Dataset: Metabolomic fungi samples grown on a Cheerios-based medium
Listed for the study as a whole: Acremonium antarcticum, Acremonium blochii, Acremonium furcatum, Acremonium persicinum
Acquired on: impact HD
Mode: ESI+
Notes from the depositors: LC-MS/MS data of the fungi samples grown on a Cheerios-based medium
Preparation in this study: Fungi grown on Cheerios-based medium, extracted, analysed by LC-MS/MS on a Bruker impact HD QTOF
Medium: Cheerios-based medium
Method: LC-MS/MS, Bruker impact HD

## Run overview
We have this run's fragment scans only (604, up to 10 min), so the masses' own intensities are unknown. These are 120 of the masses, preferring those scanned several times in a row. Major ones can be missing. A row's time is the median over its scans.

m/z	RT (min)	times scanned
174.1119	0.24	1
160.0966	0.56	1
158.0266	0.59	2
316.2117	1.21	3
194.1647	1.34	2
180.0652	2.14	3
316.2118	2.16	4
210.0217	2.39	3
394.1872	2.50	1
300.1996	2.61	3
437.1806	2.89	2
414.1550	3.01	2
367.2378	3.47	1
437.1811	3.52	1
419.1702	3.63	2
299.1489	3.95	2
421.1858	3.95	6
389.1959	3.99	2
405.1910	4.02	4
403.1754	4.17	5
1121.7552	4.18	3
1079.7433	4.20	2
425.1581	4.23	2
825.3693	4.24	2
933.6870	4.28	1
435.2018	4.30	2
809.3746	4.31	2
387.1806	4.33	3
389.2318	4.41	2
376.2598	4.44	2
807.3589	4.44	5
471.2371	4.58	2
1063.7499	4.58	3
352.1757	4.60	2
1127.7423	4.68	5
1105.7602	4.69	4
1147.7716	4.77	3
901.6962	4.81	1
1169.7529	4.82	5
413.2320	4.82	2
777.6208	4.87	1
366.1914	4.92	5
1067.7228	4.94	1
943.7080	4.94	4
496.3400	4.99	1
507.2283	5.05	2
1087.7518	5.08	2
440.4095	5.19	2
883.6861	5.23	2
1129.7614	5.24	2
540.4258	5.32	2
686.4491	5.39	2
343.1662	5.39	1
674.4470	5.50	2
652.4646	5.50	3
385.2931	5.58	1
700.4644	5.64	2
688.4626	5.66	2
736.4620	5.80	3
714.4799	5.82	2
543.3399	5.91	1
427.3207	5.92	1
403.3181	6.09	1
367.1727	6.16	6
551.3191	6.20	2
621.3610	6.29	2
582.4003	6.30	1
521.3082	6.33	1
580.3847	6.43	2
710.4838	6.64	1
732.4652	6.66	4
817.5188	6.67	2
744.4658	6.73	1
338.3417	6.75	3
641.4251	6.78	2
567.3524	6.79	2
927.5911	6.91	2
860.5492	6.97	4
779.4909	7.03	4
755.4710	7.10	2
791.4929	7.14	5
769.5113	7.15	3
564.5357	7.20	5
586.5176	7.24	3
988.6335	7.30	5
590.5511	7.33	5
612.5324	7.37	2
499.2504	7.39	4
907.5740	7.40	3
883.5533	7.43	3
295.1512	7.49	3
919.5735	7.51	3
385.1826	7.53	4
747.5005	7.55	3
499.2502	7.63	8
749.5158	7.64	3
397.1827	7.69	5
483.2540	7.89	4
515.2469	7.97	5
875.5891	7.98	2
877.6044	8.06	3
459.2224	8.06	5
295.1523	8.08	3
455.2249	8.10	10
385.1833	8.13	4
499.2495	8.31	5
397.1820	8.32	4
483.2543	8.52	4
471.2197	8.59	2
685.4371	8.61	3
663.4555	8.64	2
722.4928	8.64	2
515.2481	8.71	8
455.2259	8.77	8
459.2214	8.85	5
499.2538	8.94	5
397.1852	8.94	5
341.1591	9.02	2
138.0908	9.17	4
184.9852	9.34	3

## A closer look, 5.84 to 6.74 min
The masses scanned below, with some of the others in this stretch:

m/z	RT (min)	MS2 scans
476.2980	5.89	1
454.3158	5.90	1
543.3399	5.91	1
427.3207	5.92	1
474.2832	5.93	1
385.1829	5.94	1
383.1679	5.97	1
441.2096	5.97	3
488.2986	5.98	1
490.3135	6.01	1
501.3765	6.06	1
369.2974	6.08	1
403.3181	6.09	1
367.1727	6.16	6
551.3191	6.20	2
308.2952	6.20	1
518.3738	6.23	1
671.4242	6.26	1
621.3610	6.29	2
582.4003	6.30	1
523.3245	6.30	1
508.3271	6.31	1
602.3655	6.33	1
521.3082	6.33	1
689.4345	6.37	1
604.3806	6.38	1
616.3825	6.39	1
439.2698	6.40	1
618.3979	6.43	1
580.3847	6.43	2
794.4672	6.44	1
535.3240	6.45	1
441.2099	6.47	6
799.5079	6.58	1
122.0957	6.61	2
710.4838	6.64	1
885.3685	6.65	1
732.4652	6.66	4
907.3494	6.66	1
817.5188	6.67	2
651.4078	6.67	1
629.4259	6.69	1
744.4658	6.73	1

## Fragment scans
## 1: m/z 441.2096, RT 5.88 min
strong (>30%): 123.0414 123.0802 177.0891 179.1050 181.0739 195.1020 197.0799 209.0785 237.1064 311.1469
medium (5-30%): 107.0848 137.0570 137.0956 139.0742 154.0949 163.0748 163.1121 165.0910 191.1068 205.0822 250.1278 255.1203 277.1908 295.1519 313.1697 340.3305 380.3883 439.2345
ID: Ion C20H34NaO9+, likely [M+Na]+ of C20H34O9; structure open. A better scan would help confirm this.
Fragment ions:
  205.0822: C10H14NaO3+
  197.0799: C10H13O4+
  195.1020: C11H15O3+
  191.1068: C12H15O2+
  165.0910: C10H13O2+
  163.1121: C11H15O+
  163.0748: C10H11O2+
  139.0742: C8H11O2+
  137.0956: C9H13O+
  123.0802: C8H11O+
  107.0848: C8H11+

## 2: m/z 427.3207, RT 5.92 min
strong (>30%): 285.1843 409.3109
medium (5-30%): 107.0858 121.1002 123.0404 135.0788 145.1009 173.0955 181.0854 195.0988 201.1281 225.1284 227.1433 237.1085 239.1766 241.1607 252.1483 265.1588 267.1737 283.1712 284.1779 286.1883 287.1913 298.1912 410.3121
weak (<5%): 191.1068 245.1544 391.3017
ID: Composition C28H43O3+; not identified further.
Fragment ions:
  409.3109: C28H41O2+ (loss of H2O)
  285.1843: C19H25O2+
  267.1737: C19H23O+
  245.1544: C16H21O2+
  239.1766: C18H23+
  227.1433: C16H19O+
  225.1284: C16H17O+
  201.1281: C14H17O+
  191.1068: C12H15O2+
  181.0854: C10H13O3+
  173.0955: C12H13O+
  145.1009: C11H13+
  135.0788: C9H11O+
  121.1002: C9H13+
  107.0858: C8H11+

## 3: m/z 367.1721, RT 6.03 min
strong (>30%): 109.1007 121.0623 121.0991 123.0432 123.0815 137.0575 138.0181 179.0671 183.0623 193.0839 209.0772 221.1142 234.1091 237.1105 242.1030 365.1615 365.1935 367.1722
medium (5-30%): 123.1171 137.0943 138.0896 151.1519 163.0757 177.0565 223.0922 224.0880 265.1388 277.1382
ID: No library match. No formula scored well. Precursor loses C6H10O4 to 221.1142. Fragments with one fitting formula: 123.1171 C9H15+, 109.1007 C8H13+.

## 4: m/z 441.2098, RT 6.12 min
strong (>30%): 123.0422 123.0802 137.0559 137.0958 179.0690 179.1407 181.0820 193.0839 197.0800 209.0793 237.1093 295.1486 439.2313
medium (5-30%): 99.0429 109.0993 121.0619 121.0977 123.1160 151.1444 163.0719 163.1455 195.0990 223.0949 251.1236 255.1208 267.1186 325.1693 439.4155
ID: Ion C20H34NaO9+, likely [M+Na]+ of C20H34O9; structure open. A better scan would help confirm this.
Fragment ions:
  295.1486: C14H24NaO5+
  267.1186: C12H20NaO5+
  251.1236: C12H20NaO4+
  197.0800: C10H13O4+
  195.0990: C9H16NaO3+
  181.0820: C8H14NaO3+
  179.1407: C10H20NaO+
  179.0690: C10H11O3+
  163.0719: C8H12NaO2+
  137.0958: C9H13O+
  123.1160: C9H15+
  123.0802: C8H11O+
  121.0619: C6H10NaO+
  99.0429: C5H7O2+

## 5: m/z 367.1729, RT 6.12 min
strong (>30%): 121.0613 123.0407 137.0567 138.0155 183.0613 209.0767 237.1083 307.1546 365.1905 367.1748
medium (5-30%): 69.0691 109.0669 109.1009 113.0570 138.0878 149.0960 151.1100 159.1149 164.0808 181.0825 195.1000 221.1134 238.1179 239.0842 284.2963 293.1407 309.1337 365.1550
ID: Ion formula probably C19H23N6S+. A better scan would help confirm this. Some main peaks are unassigned, so the spectrum may be mixed.

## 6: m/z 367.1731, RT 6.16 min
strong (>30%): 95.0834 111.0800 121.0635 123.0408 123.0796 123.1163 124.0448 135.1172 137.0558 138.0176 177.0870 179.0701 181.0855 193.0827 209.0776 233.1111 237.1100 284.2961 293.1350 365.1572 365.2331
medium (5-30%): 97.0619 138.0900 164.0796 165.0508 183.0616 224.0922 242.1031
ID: Ion formula probably C19H23N6S+. A better scan would help confirm this.

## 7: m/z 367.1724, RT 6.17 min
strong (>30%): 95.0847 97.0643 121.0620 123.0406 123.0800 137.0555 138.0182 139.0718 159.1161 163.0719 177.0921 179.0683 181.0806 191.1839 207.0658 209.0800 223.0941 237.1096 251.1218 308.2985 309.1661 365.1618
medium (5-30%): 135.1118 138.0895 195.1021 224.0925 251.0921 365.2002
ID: Ion formula probably C19H23N6S+. A better scan would help confirm this.

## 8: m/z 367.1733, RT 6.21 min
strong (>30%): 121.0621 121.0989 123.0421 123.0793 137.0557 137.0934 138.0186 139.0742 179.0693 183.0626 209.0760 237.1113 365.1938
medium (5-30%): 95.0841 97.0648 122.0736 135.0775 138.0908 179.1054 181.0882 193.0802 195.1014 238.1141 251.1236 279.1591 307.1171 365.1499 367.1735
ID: Ion formula probably C19H27O7+. A better scan would help confirm this. Some main peaks are unassigned, so the spectrum may be mixed.

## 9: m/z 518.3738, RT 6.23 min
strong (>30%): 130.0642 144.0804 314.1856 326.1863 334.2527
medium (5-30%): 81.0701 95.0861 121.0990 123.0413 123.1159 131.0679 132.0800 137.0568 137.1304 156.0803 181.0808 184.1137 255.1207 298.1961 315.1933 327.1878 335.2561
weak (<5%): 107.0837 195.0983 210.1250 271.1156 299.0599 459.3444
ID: Ion C33H48N3O2+, likely [M+H]+ of C33H47N3O2; structure open.
Fragment ions:
  334.2527: C24H32N+
  326.1863: C19H24N3O2+
  314.1856: C18H24N3O2+
  156.0803: C11H10N+
  144.0804: C10H10N+
  132.0800: C9H10N+
  130.0642: C9H8N+
  123.1159: C9H15+
  95.0861: C7H11+
  81.0701: C6H9+

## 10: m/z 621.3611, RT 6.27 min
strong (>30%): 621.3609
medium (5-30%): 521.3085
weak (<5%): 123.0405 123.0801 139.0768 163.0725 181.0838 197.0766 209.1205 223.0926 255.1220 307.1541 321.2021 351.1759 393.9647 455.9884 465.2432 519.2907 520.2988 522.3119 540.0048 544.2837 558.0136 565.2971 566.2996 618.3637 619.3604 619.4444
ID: Ion formula probably C32H54NaO10+.
Fragment ions:
  621.3609: precursor
  565.2971: C28H46NaO10+ (loss of C4H8)
  351.1759: C17H28NaO6+
  321.2021: C17H30NaO4+
  307.1541: C17H23O5+
  255.1220: C13H19O5+
  223.0926: C10H16NaO4+
  197.0766: C8H14NaO4+
  163.0725: C8H12NaO2+
  123.0801: C8H11O+

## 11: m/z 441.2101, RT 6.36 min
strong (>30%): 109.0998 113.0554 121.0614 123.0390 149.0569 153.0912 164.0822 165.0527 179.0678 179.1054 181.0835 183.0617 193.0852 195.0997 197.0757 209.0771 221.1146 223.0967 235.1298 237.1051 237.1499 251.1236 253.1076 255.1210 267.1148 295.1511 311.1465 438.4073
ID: Ion C20H34NaO9+, likely [M+Na]+ of C20H34O9; structure open. A better scan would help confirm this.
Fragment ions:
  295.1511: C14H24NaO5+
  253.1076: C13H17O5+
  251.1236: C12H20NaO4+
  235.1298: C12H20NaO3+
  223.0967: C12H15O4+
  209.0771: C9H14NaO4+
  193.0852: C11H13O3+
  183.0617: C7H12NaO4+
  181.0835: C8H14NaO3+
  179.1054: C11H15O2+
  179.0678: C8H12NaO3+
  153.0912: C9H13O2+
  149.0569: C7H10NaO2+
  121.0614: C6H10NaO+
  109.0998: C8H13+

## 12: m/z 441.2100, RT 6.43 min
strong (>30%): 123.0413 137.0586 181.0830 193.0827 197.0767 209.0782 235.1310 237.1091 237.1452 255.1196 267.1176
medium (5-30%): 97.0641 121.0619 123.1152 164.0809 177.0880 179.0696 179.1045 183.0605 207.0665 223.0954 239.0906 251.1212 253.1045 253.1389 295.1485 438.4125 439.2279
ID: Ion C20H34NaO9+, likely [M+Na]+ of C20H34O9; structure open. A better scan would help confirm this.
Fragment ions:
  295.1485: C14H24NaO5+
  267.1176: C12H20NaO5+
  255.1196: C11H20NaO5+
  253.1389: C12H22NaO4+
  239.0906: C12H15O5+
  237.1452: C12H22NaO3+
  237.1091: C11H18NaO4+
  223.0954: C12H15O4+
  209.0782: C9H14NaO4+
  197.0767: C8H14NaO4+
  193.0827: C9H14NaO3+
  181.0830: C8H14NaO3+
  179.0696: C10H11O3+
  177.0880: C9H14NaO2+
  121.0619: C6H10NaO+
  97.0641: C6H9O+

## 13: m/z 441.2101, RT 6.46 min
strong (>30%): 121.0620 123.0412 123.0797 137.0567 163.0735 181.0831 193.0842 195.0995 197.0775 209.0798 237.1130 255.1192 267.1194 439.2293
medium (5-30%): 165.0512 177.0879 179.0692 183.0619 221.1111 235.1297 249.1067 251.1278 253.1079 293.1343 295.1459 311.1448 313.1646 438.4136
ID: Ion C20H34NaO9+, likely [M+Na]+ of C20H34O9; structure open. A better scan would help confirm this.
Fragment ions:
  313.1646: C16H25O6+
  311.1448: C14H24NaO6+
  293.1343: C14H22NaO5+
  267.1194: C12H20NaO5+
  255.1192: C11H20NaO5+
  253.1079: C13H17O5+
  251.1278: C14H19O4+
  249.1067: C12H18NaO4+
  237.1130: C13H17O4+
  235.1297: C12H20NaO3+
  209.0798: C11H13O4+
  197.0775: C8H14NaO4+
  183.0619: C7H12NaO4+
  181.0831: C8H14NaO3+
  179.0692: C10H11O3+
  177.0879: C9H14NaO2+
  165.0512: C7H10NaO3+
  123.0797: C8H11O+
  121.0620: C6H10NaO+

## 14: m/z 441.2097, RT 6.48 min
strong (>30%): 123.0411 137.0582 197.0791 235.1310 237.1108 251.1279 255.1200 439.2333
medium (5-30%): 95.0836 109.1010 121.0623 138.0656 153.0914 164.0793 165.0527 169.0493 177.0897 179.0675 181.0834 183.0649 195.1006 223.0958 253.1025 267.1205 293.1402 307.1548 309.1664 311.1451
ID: Ion C20H34NaO9+, likely [M+Na]+ of C20H34O9; structure open.
Fragment ions:
  311.1451: C14H24NaO6+
  309.1664: C15H26NaO5+
  307.1548: C17H23O5+
  253.1025: C11H18NaO5+
  251.1279: C14H19O4+
  223.0958: C12H15O4+
  195.1006: C11H15O3+
  183.0649: C9H11O4+
  181.0834: C8H14NaO3+
  179.0675: C8H12NaO3+
  177.0897: C11H13O2+
  169.0493: C8H9O4+
  153.0914: C9H13O2+
  121.0623: C6H10NaO+
  109.1010: C8H13+

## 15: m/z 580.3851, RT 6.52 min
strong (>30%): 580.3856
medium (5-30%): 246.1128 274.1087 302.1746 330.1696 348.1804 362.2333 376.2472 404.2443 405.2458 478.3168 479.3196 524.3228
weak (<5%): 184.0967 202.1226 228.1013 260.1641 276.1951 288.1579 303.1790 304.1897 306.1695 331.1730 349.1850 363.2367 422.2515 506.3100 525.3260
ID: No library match. Tentative formulas, best first: C32H54NO8+ 0.57. Assuming C32H54NO8+: fragments: 524.3228 C28H46NO8+, 506.3100 C28H44NO7+, 478.3168 C27H44NO6+, 422.2515 C23H36NO6+, 404.2443 C23H34NO5+, 376.2472 C22H34NO4+, 362.2333 C21H32NO4+, 348.1804 C19H26NO5+, 306.1695 C17H24NO4+, 304.1897 C18H26NO3+, 302.1746 C18H24NO3+, 288.1579 C17H22NO3+, 276.1951 C17H26NO2+, 274.1087 C15H16NO4+, 260.1641 C16H22NO2+, 246.1128 C14H16NO3+, 228.1013 C14H14NO2+, 202.1226 C13H16NO+, 184.0967 C9H14NO3+. Precursor loses C4H8 to 524.3228.

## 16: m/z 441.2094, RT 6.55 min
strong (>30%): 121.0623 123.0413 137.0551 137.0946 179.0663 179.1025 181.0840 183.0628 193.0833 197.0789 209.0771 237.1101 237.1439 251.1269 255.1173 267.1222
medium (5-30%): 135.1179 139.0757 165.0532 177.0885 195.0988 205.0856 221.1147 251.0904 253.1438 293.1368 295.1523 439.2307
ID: Ion C20H34NaO9+, likely [M+Na]+ of C20H34O9; structure open. A better scan would help confirm this.
Fragment ions:
  293.1368: C14H22NaO5+
  267.1222: C14H19O5+
  255.1173: C11H20NaO5+
  253.1438: C14H21O4+
  251.1269: C14H19O4+
  237.1439: C12H22NaO3+
  209.0771: C9H14NaO4+
  205.0856: C12H13O3+
  195.0988: C9H16NaO3+
  193.0833: C9H14NaO3+
  183.0628: C7H12NaO4+
  179.1025: C9H16NaO2+
  179.0663: C8H12NaO3+
  177.0885: C9H14NaO2+
  165.0532: C9H9O3+
  139.0757: C8H11O2+
  137.0946: C9H13O+
  121.0623: C6H10NaO+

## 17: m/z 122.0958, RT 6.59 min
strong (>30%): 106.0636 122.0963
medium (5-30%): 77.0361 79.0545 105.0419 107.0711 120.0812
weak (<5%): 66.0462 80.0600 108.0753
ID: Ion C8H12N+, likely [M+H]+ of C8H11N; structure open.
Fragment ions:
  122.0963: precursor
  106.0636: C7H8N+ (loss of CH4)
  79.0545: C6H7+ (loss of C2H5N)
Possible structures for C8H11N [M+H]+ (probability):
  2,4,6-Trimethylpyridine, Cc1cc(C)nc(C)c1, p=0.21
  3,5-Xylidine, Cc1cc(C)cc(N)c1, p=0.04
  2,3-Xylidine, Cc1cccc(N)c1C, p=0.03
  2,4-Dimethylaniline, Cc1ccc(N)c(C)c1, p=0.03
  none of these, p=0.69

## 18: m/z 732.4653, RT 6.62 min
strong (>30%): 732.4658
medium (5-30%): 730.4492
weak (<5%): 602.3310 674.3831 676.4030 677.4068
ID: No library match. Tentative formulas, best first: C41H66NO10+ 0.09. Precursor loses C4H8 to 676.4030.

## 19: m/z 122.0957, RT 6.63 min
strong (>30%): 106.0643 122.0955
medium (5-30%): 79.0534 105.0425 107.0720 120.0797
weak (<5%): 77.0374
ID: Ion C8H12N+, likely [M+H]+ of C8H11N; structure open.
Fragment ions:
  122.0955: precursor
  106.0643: C7H8N+ (loss of CH4)
  79.0534: C6H7+ (loss of C2H5N)
  77.0374: C6H5+ (loss of C2H7N)
Possible structures for C8H11N [M+H]+ (probability):
  2,4,6-Trimethylpyridine, Cc1cc(C)nc(C)c1, p=0.21
  3,5-Xylidine, Cc1cc(C)cc(N)c1, p=0.04
  2,3-Xylidine, Cc1cccc(N)c1C, p=0.03
  2,4-Dimethylaniline, Cc1ccc(N)c(C)c1, p=0.03
  none of these, p=0.69

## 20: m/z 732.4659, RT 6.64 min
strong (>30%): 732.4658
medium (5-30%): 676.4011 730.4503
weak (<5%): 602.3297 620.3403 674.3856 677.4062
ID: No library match. Tentative formulas, best first: C41H66NO10+ 0.14. Precursor loses C4H8 to 676.4011.

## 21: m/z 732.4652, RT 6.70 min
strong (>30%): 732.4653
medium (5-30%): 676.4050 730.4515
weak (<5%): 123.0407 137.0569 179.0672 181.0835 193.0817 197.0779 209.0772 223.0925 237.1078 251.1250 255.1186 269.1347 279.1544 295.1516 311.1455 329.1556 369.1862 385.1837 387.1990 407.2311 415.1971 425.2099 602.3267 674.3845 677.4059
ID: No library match. Tentative formulas, best first: C39H67NNaO10+ 0.11.

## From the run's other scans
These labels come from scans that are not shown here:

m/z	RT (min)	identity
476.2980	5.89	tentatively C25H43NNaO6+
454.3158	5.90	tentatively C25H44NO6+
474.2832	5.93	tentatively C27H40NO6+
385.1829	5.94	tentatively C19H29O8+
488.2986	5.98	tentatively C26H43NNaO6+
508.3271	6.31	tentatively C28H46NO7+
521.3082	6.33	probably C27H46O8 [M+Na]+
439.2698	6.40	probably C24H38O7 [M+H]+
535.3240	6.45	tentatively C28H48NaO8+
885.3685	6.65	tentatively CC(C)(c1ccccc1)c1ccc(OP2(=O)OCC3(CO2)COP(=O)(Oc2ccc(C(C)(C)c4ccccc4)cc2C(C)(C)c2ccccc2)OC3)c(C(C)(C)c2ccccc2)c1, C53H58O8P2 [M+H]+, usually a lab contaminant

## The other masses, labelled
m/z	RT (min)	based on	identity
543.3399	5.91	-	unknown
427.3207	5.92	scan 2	C28H43O3+
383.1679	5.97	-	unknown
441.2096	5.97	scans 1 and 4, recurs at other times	probably C20H34O9 [M+Na]+ (perhaps background, or a peak's tail)
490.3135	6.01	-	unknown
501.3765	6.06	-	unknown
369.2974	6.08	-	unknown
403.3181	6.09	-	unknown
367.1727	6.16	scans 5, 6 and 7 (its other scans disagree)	tentatively C19H23N6S+ (the spectrum may be mixed)
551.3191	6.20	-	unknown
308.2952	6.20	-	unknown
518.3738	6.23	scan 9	probably C33H47N3O2 [M+H]+
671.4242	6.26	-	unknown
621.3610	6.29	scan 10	tentatively C32H54NaO10+
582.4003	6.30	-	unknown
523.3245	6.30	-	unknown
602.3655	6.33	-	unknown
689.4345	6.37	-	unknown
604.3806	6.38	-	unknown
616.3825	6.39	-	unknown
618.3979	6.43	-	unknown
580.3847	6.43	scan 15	unknown
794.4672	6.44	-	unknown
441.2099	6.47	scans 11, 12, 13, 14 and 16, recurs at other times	probably C20H34O9 [M+Na]+ (perhaps background, or a peak's tail)
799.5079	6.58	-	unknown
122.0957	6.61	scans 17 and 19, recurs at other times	probably C8H11N [M+H]+ (perhaps background, or a peak's tail)
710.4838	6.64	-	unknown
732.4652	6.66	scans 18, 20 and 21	unknown
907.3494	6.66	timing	probably [M+Na]+ of the molecule that gives 885.3685 (C53H58O8P2), usually a lab contaminant
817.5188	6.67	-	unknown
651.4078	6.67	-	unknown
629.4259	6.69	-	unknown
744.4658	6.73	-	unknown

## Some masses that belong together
- At 6.65 min, 2 masses probably come from one molecule, tentatively CC(C)(c1ccccc1)c1ccc(OP2(=O)OCC3(CO2)COP(=O)(Oc2ccc(C(C)(C)c4ccccc4)cc2C(C)(C)c2ccccc2)OC3)c(C(C)(C)c2ccccc2)c1 (C53H58O8P2), usually a lab contaminant: 885.3685 [M+H]+ and 907.3494 [M+Na]+.